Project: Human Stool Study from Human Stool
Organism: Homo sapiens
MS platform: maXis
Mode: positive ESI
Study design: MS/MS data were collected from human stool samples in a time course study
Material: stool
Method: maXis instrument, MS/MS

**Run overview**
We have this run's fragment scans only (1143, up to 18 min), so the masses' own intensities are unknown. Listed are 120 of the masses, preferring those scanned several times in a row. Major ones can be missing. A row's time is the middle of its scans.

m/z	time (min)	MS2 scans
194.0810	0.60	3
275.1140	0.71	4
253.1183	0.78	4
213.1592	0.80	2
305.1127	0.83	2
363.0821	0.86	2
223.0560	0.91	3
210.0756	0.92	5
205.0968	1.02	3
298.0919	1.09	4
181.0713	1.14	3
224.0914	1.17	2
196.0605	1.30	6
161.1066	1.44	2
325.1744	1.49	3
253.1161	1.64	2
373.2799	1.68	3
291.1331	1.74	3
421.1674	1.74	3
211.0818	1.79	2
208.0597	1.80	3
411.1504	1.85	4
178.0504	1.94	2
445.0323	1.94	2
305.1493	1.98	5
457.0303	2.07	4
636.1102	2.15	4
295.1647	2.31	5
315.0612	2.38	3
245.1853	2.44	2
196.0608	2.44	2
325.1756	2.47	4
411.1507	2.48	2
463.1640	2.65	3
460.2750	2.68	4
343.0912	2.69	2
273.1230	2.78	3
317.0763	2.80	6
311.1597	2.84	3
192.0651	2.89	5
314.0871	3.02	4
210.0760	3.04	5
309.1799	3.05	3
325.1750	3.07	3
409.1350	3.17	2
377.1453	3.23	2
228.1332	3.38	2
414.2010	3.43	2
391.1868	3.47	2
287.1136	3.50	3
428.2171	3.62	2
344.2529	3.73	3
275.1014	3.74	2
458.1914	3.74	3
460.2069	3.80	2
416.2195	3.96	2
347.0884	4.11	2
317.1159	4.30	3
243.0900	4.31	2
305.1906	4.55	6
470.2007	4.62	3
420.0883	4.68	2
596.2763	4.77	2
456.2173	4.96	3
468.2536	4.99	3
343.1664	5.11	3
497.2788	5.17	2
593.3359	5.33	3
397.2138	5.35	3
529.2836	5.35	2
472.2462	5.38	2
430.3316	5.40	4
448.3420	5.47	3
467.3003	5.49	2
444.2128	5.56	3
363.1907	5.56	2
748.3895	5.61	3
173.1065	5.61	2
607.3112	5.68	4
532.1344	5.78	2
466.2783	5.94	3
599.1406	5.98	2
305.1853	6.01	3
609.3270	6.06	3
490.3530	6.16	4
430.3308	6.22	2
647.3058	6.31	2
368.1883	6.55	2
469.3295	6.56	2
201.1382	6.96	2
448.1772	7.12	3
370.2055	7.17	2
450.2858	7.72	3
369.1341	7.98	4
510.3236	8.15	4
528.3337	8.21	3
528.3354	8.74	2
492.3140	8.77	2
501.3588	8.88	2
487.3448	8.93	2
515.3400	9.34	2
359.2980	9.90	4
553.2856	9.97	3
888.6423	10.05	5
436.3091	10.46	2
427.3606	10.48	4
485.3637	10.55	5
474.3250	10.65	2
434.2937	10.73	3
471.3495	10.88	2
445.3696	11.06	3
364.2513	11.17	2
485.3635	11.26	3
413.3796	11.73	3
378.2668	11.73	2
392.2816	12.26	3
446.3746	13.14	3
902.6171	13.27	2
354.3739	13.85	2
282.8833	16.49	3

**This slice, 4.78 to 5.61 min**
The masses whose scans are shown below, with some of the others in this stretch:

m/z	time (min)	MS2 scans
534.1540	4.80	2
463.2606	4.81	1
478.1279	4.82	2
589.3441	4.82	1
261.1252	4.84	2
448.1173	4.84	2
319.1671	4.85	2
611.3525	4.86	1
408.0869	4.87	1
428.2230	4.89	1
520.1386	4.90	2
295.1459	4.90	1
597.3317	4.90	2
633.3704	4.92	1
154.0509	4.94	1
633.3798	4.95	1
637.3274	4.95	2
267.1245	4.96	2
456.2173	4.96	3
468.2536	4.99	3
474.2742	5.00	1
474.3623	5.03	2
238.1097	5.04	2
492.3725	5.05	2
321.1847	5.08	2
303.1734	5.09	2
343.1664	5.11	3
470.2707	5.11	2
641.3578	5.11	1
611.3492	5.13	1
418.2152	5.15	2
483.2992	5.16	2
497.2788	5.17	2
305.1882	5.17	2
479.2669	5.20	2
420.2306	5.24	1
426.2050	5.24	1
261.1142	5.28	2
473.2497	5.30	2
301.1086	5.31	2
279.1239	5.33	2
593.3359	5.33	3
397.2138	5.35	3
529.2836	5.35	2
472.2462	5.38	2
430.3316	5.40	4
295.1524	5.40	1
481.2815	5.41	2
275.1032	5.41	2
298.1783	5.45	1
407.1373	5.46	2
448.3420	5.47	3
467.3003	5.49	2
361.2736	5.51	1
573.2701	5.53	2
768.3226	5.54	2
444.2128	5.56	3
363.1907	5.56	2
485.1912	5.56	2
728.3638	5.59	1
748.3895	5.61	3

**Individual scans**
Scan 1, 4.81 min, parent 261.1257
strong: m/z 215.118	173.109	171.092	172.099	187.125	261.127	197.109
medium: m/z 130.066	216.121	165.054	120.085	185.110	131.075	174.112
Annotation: Ion C14H17N2O3+, likely [M+H]+ of C14H16N2O3; structure open.
Chance of each structure for C14H16N2O3 [M+H]+: Cc1cc2nc(C3CCC(C(=O)O)O3)[nH]c2cc1C (12%); Cc1cc(C)c2nc(C3CCC(C(=O)O)O3)[nH]c2c1 (4%); other (84%)
Peak formulas, by exact mass: 130.066 = C9H8N+; 165.054 = C9H9O3+ loss of C5H8N2; 171.092 = C11H11N2+ loss of C3H6O3; 173.109 = C11H13N2+ loss of C3H4O3; 187.125 = C12H15N2+ loss of C2H2O3; 197.109 = C13H13N2+ loss of CH2O2 + H2O; 215.118 = C13H15N2O+ loss of CH2O2

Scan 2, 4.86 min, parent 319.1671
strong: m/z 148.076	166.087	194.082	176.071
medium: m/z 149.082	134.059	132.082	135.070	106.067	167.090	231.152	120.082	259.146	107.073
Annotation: Ion C17H23N2O4+, likely [M+H]+ of C17H22N2O4; structure open.
Peak formulas, by exact mass: 120.082 = C8H10N+; 132.082 = C9H10N+; 134.059 = C8H8NO+; 148.076 = C9H10NO+; 166.087 = C9H12NO2+; 176.071 = C10H10NO2+; 194.082 = C10H12NO3+; 231.152 = C14H19N2O+ loss of C3H4O3; 259.146 = C15H19N2O2+ loss of C2H4O2

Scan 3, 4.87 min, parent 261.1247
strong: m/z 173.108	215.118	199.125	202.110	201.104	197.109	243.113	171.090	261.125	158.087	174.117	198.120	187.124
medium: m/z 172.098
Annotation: Ion C14H17N2O3+, likely [M+H]+ of C14H16N2O3; structure open. A better scan would help confirm this.
Chance of each structure for C14H16N2O3 [M+H]+: Cc1cc2nc(C3CCC(C(=O)O)O3)[nH]c2cc1C (12%); Cc1cc(C)c2nc(C3CCC(C(=O)O)O3)[nH]c2c1 (3%); other (85%)
Peak formulas, by exact mass: 171.090 = C11H11N2+ loss of C3H6O3; 172.098 = C8H14NO3+ loss of C6H3N; 173.108 = C11H13N2+ loss of C3H4O3; 187.124 = C12H15N2+ loss of C2H2O3; 197.109 = C13H13N2+ loss of CH2O2 + H2O; 199.125 = C13H15N2+ loss of CH2O3; 201.104 = C12H13N2O+ loss of C2H4O2; 215.118 = C13H15N2O+ loss of CH2O2; 243.113 = C14H15N2O2+ loss of H2O; 261.125 = C14H17N2O3+ (precursor)

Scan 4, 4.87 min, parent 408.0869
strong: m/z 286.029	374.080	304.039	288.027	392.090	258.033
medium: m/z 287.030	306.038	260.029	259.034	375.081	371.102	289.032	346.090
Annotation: Ion C19H19ClNO7+, likely [M+H]+ of C19H18ClNO7; structure open. Likely class: Benzene and substituted derivatives. A better scan would help confirm this.
Chance of each structure for C19H18ClNO7 [M+H]+: CCOC(=O)c1c(COCC(=O)O)nc(C)c(C(=O)O)c1-c1ccccc1Cl (36%); other (64%)
Peak formulas, by exact mass: 258.033 = C14H9ClNO2+; 260.029 = C10H11ClNO5+; 286.029 = C15H9ClNO3+; 288.027 = C11H11ClNO6+; 304.039 = C15H11ClNO4+; 306.038 = C11H13ClNO7+; 346.090 = C17H16NO7+ loss of C2H3Cl

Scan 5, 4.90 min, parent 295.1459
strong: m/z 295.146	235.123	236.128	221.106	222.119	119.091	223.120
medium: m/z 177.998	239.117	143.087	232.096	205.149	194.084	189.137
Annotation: Best ion formula, uncertain: C18H19N2O2+. A better scan would help confirm this.

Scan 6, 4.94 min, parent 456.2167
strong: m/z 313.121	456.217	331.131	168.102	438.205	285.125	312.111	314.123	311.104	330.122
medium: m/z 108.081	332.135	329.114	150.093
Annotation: Ion C24H30N3O6+, likely [M+H]+ of C24H29N3O6; structure open. A better scan would help confirm this.
Peak formulas, by exact mass: 108.081 = C7H10N+; 150.093 = C9H12NO+; 168.102 = C9H14NO2+; 438.205 = C24H28N3O5+ loss of H2O; 456.217 = C24H30N3O6+ (precursor)

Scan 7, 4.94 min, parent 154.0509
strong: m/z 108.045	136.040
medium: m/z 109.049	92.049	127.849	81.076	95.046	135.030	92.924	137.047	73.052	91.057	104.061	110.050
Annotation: Ion C7H8NO3+, likely [M+H]+ of C7H7NO3; structure open.
Chance of each structure for C7H7NO3 [M+H]+: 5-Aminosalicylic acid, Nc1ccc(O)c(C(=O)O)c1 (28%); O=C1C=CC(CO)=CC1=NO (10%); 2-Amino-5-hydroxybenzoic acid, Nc1ccc(O)cc1C(=O)O (9%); 3-Hydroxyanthranilic acid, Nc1c(O)cccc1C(=O)O (4%); 3-aminosalicylic acid, Nc1cccc(C(=O)O)c1O (4%); other (45%)
Peak formulas, by exact mass: 92.049 = C6H6N+ loss of CH2O3; 108.045 = C6H6NO+ loss of CH2O2; 136.040 = C7H6NO2+ loss of H2O

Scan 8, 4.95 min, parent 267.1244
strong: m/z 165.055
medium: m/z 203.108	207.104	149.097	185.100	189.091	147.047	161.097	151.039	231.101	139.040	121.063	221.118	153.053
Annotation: Composition C14H19O5+; not identified further.
Peak formulas, by exact mass: 121.063 = C8H9O+; 139.040 = C7H7O3+; 149.097 = C10H13O+; 151.039 = C8H7O3+; 153.053 = C8H9O3+; 161.097 = C11H13O+; 165.055 = C9H9O3+; 189.091 = C12H13O2+ loss of C2H6O3; 203.108 = C13H15O2+ loss of CH2O2 + H2O; 221.118 = C13H17O3+ loss of CH2O2; 231.101 = C14H15O3+ loss of 2 H2O

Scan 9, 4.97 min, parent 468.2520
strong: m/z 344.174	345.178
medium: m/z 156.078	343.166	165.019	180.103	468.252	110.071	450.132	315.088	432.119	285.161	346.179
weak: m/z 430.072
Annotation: Best ion formula, uncertain: C26H34N3O5+. A better scan would help confirm this.
Peak formulas, by exact mass: 110.071 = C5H8N3+; 156.078 = C6H10N3O2+; 165.019 = C8H5O4+; 180.103 = C10H14NO2+; 468.252 = C26H34N3O5+ (precursor)

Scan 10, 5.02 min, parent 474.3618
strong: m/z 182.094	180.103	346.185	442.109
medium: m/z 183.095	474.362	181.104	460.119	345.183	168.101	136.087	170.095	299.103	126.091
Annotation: Best ion formula, uncertain: C29H48NO4+. This ion alone may not settle the call.
Peak formulas, by exact mass: 126.091 = C7H12NO+; 168.101 = C9H14NO2+; 170.095 = C12H12N+; 180.103 = C10H14NO2+; 474.362 = C29H48NO4+ (precursor)

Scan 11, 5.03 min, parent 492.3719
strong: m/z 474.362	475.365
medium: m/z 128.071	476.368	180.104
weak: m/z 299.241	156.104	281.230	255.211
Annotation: Ion C29H50NO5+, likely [M+H]+ of C29H49NO5; structure open. Likely class: Steroids and steroid derivatives.
Peak formulas, by exact mass: 128.071 = C6H10NO2+; 474.362 = C29H48NO4+ loss of H2O

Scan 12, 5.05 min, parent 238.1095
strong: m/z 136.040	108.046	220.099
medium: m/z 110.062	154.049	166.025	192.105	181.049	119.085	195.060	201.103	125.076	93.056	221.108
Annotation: Composition C12H16NO4+; not identified further.
Peak formulas, by exact mass: 108.046 = C6H6NO+; 110.062 = C6H8NO+; 119.085 = C9H11+; 136.040 = C7H6NO2+; 154.049 = C7H8NO3+ loss of C5H8O; 181.049 = C9H9O4+ loss of C3H7N; 220.099 = C12H14NO3+ loss of H2O

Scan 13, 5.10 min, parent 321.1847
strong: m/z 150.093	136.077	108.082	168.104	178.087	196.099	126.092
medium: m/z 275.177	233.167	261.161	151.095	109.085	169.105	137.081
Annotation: Ion C17H25N2O4+, likely [M+H]+ of C17H24N2O4; structure open. A better scan would help confirm this.
Peak formulas, by exact mass: 108.082 = C7H10N+; 126.092 = C7H12NO+; 136.077 = C8H10NO+; 150.093 = C9H12NO+; 178.087 = C10H12NO2+; 233.167 = C14H21N2O+ loss of C3H4O3; 261.161 = C15H21N2O2+ loss of C2H4O2; 275.177 = C16H23N2O2+ loss of CH2O2

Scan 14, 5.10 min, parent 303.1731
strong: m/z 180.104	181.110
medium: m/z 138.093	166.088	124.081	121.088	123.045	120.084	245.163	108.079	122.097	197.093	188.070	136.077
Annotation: Elutes with scan 13, and together they fit one molecule, C17H24N2O4, as [M+H]+ there and [M+H-H2O]+ here. That would make the ion C17H23N2O3+.

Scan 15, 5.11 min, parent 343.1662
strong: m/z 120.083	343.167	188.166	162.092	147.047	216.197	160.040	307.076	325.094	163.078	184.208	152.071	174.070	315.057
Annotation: Comes out with scan 13, and together they fit one molecule, C17H24N2O4, as [M+H]+ there and [M+Na]+ here. That would make the ion C17H24N2NaO4+.

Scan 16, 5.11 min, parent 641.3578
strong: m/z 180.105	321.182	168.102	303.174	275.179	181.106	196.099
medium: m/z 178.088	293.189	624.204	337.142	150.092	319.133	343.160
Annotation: Comes out with scan 13, and together they fit one molecule, C17H24N2O4, as [M+H]+ there and [2M+H]+ here. The ion is then C34H49N4O8+.
Peak formulas, by exact mass: 150.092 = C9H12NO+; 168.102 = C9H14NO2+; 178.088 = C10H12NO2+; 275.179 = C21H23+; 303.174 = C22H23O+; 319.133 = C21H19O3+; 343.160 = C14H23N4O6+

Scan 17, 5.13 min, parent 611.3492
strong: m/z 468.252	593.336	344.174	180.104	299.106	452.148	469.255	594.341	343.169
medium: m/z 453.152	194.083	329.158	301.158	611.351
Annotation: Ion C33H47N4O7+, likely [M+H]+ of C33H46N4O7; structure open. Likely class: Tetrapyrroles and derivatives. A better scan would help confirm this.
Peak formulas, by exact mass: 180.104 = C10H14NO2+; 194.083 = C10H12NO3+; 343.169 = C24H23O2+; 593.336 = C33H45N4O6+ loss of H2O

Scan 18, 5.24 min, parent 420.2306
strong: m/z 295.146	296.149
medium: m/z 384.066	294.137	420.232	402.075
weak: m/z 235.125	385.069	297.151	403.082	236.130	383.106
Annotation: Best ion formula, uncertain: C25H30N3O3+. A better scan would help confirm this.
Peak formulas, by exact mass: 235.125 = C16H15N2+; 420.232 = C25H30N3O3+ (precursor)

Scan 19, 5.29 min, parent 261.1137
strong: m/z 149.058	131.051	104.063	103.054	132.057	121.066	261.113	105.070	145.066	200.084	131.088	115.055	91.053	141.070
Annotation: Best ion formula, uncertain: C15H17O4+. A better scan would help confirm this.
Peak formulas, by exact mass: 91.053 = C7H7+; 103.054 = C8H7+; 105.070 = C8H9+; 115.055 = C9H7+; 121.066 = C8H9O+; 131.051 = C9H7O+; 141.070 = C11H9+; 145.066 = C10H9O+; 149.058 = C9H9O2+; 261.113 = C15H17O4+ (precursor)

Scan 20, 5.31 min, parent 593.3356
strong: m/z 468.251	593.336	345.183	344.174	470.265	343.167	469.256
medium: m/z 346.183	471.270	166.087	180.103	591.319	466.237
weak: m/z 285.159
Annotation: Best ion formula, uncertain: C33H45N4O6+. A better scan would help confirm this.
Peak formulas, by exact mass: 166.087 = C9H12NO2+; 180.103 = C10H14NO2+; 285.159 = C17H21N2O2+; 344.174 = C22H22N3O+; 593.336 = C33H45N4O6+ (precursor)

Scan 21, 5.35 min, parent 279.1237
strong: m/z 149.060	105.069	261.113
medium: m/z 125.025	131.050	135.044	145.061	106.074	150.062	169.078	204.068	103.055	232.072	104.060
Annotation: Best ion formula, uncertain: C15H19O5+.
Peak formulas, by exact mass: 103.055 = C8H7+; 105.069 = C8H9+; 125.025 = C6H5O3+; 131.050 = C9H7O+; 135.044 = C8H7O2+; 149.060 = C9H9O2+; 261.113 = C15H17O4+ loss of H2O

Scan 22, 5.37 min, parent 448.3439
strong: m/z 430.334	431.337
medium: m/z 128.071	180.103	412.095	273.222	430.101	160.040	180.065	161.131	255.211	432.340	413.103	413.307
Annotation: Composition C27H46NO4+; not identified further. Likely class: Steroids and steroid derivatives.
Peak formulas, by exact mass: 128.071 = C6H10NO2+; 160.040 = C9H6NO2+; 161.131 = C12H17+; 180.065 = C9H10NO3+; 180.103 = C10H14NO2+; 255.211 = C19H27+; 273.222 = C19H29O+; 413.307 = C27H41O3+ loss of H2O + NH3; 430.334 = C27H44NO3+ loss of H2O

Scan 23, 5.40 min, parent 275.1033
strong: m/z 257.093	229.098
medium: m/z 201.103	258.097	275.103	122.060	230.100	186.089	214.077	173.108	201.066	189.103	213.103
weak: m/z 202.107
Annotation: Ion C14H15N2O4+, likely [M+H]+ of C14H14N2O4; structure open. Likely class: Pyridines and derivatives.
Peak formulas, by exact mass: 122.060 = C7H8NO+; 173.108 = C11H13N2+; 189.103 = C11H13N2O+ loss of C3H2O3; 201.066 = C11H9N2O2+ loss of C3H6O2; 201.103 = C12H13N2O+ loss of C2H2O3; 213.103 = C13H13N2O+ loss of CH2O3; 229.098 = C13H13N2O2+ loss of CH2O2; 257.093 = C14H13N2O3+ loss of H2O; 275.103 = C14H15N2O4+ (precursor)

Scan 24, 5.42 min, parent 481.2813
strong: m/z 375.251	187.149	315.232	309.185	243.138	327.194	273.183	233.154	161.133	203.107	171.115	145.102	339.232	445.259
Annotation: Best ion formula, uncertain: C26H41O8+.
Peak formulas, by exact mass: 145.102 = C11H13+; 161.133 = C12H17+; 171.115 = C13H15+; 187.149 = C14H19+; 203.107 = C13H15O2+; 233.154 = C15H21O2+; 243.138 = C16H19O2+; 273.183 = C18H25O2+; 315.232 = C21H31O2+; 339.232 = C23H31O2+; 375.251 = C23H35O4+; 445.259 = C26H37O6+ loss of 2 H2O

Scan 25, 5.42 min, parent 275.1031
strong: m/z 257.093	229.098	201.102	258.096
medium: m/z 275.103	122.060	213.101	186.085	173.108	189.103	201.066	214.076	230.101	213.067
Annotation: Ion C14H15N2O4+, likely [M+H]+ of C14H14N2O4; structure open. Likely class: Pyridines and derivatives.
Peak formulas, by exact mass: 122.060 = C7H8NO+; 173.108 = C11H13N2+; 189.103 = C11H13N2O+ loss of C3H2O3; 201.066 = C11H9N2O2+ loss of C3H6O2; 201.102 = C12H13N2O+ loss of C2H2O3; 213.067 = C12H9N2O2+ loss of C2H6O2; 213.101 = C13H13N2O+ loss of CH2O3; 229.098 = C13H13N2O2+ loss of CH2O2; 257.093 = C14H13N2O3+ loss of H2O; 275.103 = C14H15N2O4+ (precursor)

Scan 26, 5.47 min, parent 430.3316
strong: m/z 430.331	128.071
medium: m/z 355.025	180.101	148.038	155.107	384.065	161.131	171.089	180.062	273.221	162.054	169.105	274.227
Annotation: Composition C27H44NO3+; not identified further. A better scan would help confirm this.

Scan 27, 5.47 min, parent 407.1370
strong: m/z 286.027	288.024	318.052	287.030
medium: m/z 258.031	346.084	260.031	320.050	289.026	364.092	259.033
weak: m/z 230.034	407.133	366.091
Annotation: [M+H]+ of C20H23ClN2O5, probably Amlodipine metabolite M9, CCOC(=O)c1c(COCCN)nc(C)c(C(=O)OC)c1-c1ccccc1Cl. Some main peaks are unassigned, so the spectrum may be mixed.

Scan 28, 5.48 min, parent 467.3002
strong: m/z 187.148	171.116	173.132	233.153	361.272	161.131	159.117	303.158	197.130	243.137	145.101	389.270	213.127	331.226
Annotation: Best ion formula, uncertain: C26H43O7+.
Peak formulas, by exact mass: 145.101 = C11H13+; 159.117 = C12H15+; 161.131 = C12H17+; 171.116 = C13H15+; 173.132 = C13H17+; 187.148 = C14H19+; 197.130 = C15H17+; 213.127 = C15H17O+; 233.153 = C15H21O2+; 243.137 = C16H19O2+; 331.226 = C21H31O3+; 361.272 = C23H37O3+; 389.270 = C24H37O4+ loss of C2H6O3

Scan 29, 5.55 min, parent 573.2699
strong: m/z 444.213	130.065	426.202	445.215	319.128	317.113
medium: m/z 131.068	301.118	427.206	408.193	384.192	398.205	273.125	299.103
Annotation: Best ion formula, uncertain: C32H37N4O6+.
Peak formulas, by exact mass: 130.065 = C9H8N+; 299.103 = C16H15N2O4+; 301.118 = C16H17N2O4+; 317.113 = C16H17N2O5+; 319.128 = C16H19N2O5+; 398.205 = C22H28N3O4+

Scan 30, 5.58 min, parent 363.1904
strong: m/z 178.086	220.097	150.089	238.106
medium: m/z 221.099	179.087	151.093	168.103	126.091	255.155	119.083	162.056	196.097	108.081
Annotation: Composition C19H27N2O5+; not identified further.
Peak formulas, by exact mass: 108.081 = C7H10N+; 119.083 = C4H11N2O2+; 126.091 = C7H12NO+; 162.056 = C9H8NO2+; 168.103 = C9H14NO2+; 178.086 = C10H12NO2+; 196.097 = C10H14NO3+; 220.097 = C12H14NO3+; 238.106 = C12H16NO4+

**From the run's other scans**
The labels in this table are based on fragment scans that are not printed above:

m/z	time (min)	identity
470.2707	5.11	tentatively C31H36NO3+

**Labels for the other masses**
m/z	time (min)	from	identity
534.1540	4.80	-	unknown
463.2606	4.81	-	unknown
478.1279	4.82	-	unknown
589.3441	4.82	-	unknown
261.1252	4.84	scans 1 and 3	probably C14H16N2O3 [M+H]+
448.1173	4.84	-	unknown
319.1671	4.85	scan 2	probably C17H22N2O4 [M+H]+
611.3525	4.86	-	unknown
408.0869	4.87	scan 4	probably C19H18ClNO7 [M+H]+
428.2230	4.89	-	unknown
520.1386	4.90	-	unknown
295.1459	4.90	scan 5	tentatively C18H19N2O2+
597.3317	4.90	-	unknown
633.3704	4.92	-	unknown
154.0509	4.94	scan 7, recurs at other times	probably C7H7NO3 [M+H]+ (perhaps background, or a peak's tail)
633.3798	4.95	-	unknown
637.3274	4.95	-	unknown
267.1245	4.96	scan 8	C14H19O5+
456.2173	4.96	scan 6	probably C24H29N3O6 [M+H]+
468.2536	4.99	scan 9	tentatively C26H34N3O5+
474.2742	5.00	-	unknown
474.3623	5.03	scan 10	tentatively C29H48NO4+
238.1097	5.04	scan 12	C12H16NO4+
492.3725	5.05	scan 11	probably C29H49NO5 [M+H]+
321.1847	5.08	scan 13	probably C17H24N2O4 [M+H]+
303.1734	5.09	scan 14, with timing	probably [M+H-H2O]+ of the molecule that gives 321.1847 (C17H24N2O4)
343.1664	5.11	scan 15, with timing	probably [M+Na]+ of the molecule that gives 321.1847 (C17H24N2O4)
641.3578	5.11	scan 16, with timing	probably [2M+H]+ of the molecule that gives 321.1847 (C17H24N2O4)
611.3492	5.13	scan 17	probably C33H46N4O7 [M+H]+
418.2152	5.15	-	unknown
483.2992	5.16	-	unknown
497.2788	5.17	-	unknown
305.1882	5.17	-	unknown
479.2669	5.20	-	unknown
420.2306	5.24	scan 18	tentatively C25H30N3O3+
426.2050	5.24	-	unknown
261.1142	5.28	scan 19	tentatively C15H17O4+
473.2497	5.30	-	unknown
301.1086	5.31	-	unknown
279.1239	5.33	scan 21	tentatively C15H19O5+
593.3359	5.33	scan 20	tentatively C33H45N4O6+
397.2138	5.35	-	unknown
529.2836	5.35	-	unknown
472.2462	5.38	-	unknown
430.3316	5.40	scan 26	probably C27H44NO3+
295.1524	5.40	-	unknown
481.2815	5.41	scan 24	tentatively C26H41O8+
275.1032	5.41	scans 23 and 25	probably C14H14N2O4 [M+H]+
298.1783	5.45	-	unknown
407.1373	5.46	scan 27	likely Amlodipine metabolite M9, C20H23ClN2O5 [M+H]+ (the spectrum may be mixed)
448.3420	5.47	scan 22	C27H46NO4+
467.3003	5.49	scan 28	tentatively C26H43O7+
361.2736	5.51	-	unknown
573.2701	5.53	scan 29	tentatively C32H37N4O6+
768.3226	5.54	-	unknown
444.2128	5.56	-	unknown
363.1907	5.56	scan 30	C19H27N2O5+
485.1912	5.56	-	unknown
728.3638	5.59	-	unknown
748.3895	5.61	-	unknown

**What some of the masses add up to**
- At 5.08 min, 4 masses probably come from one molecule, C17H24N2O4: 321.1847 [M+H]+, 343.1664 [M+Na]+, 303.1734 [M+H-H2O]+ and 641.3578 [2M+H]+.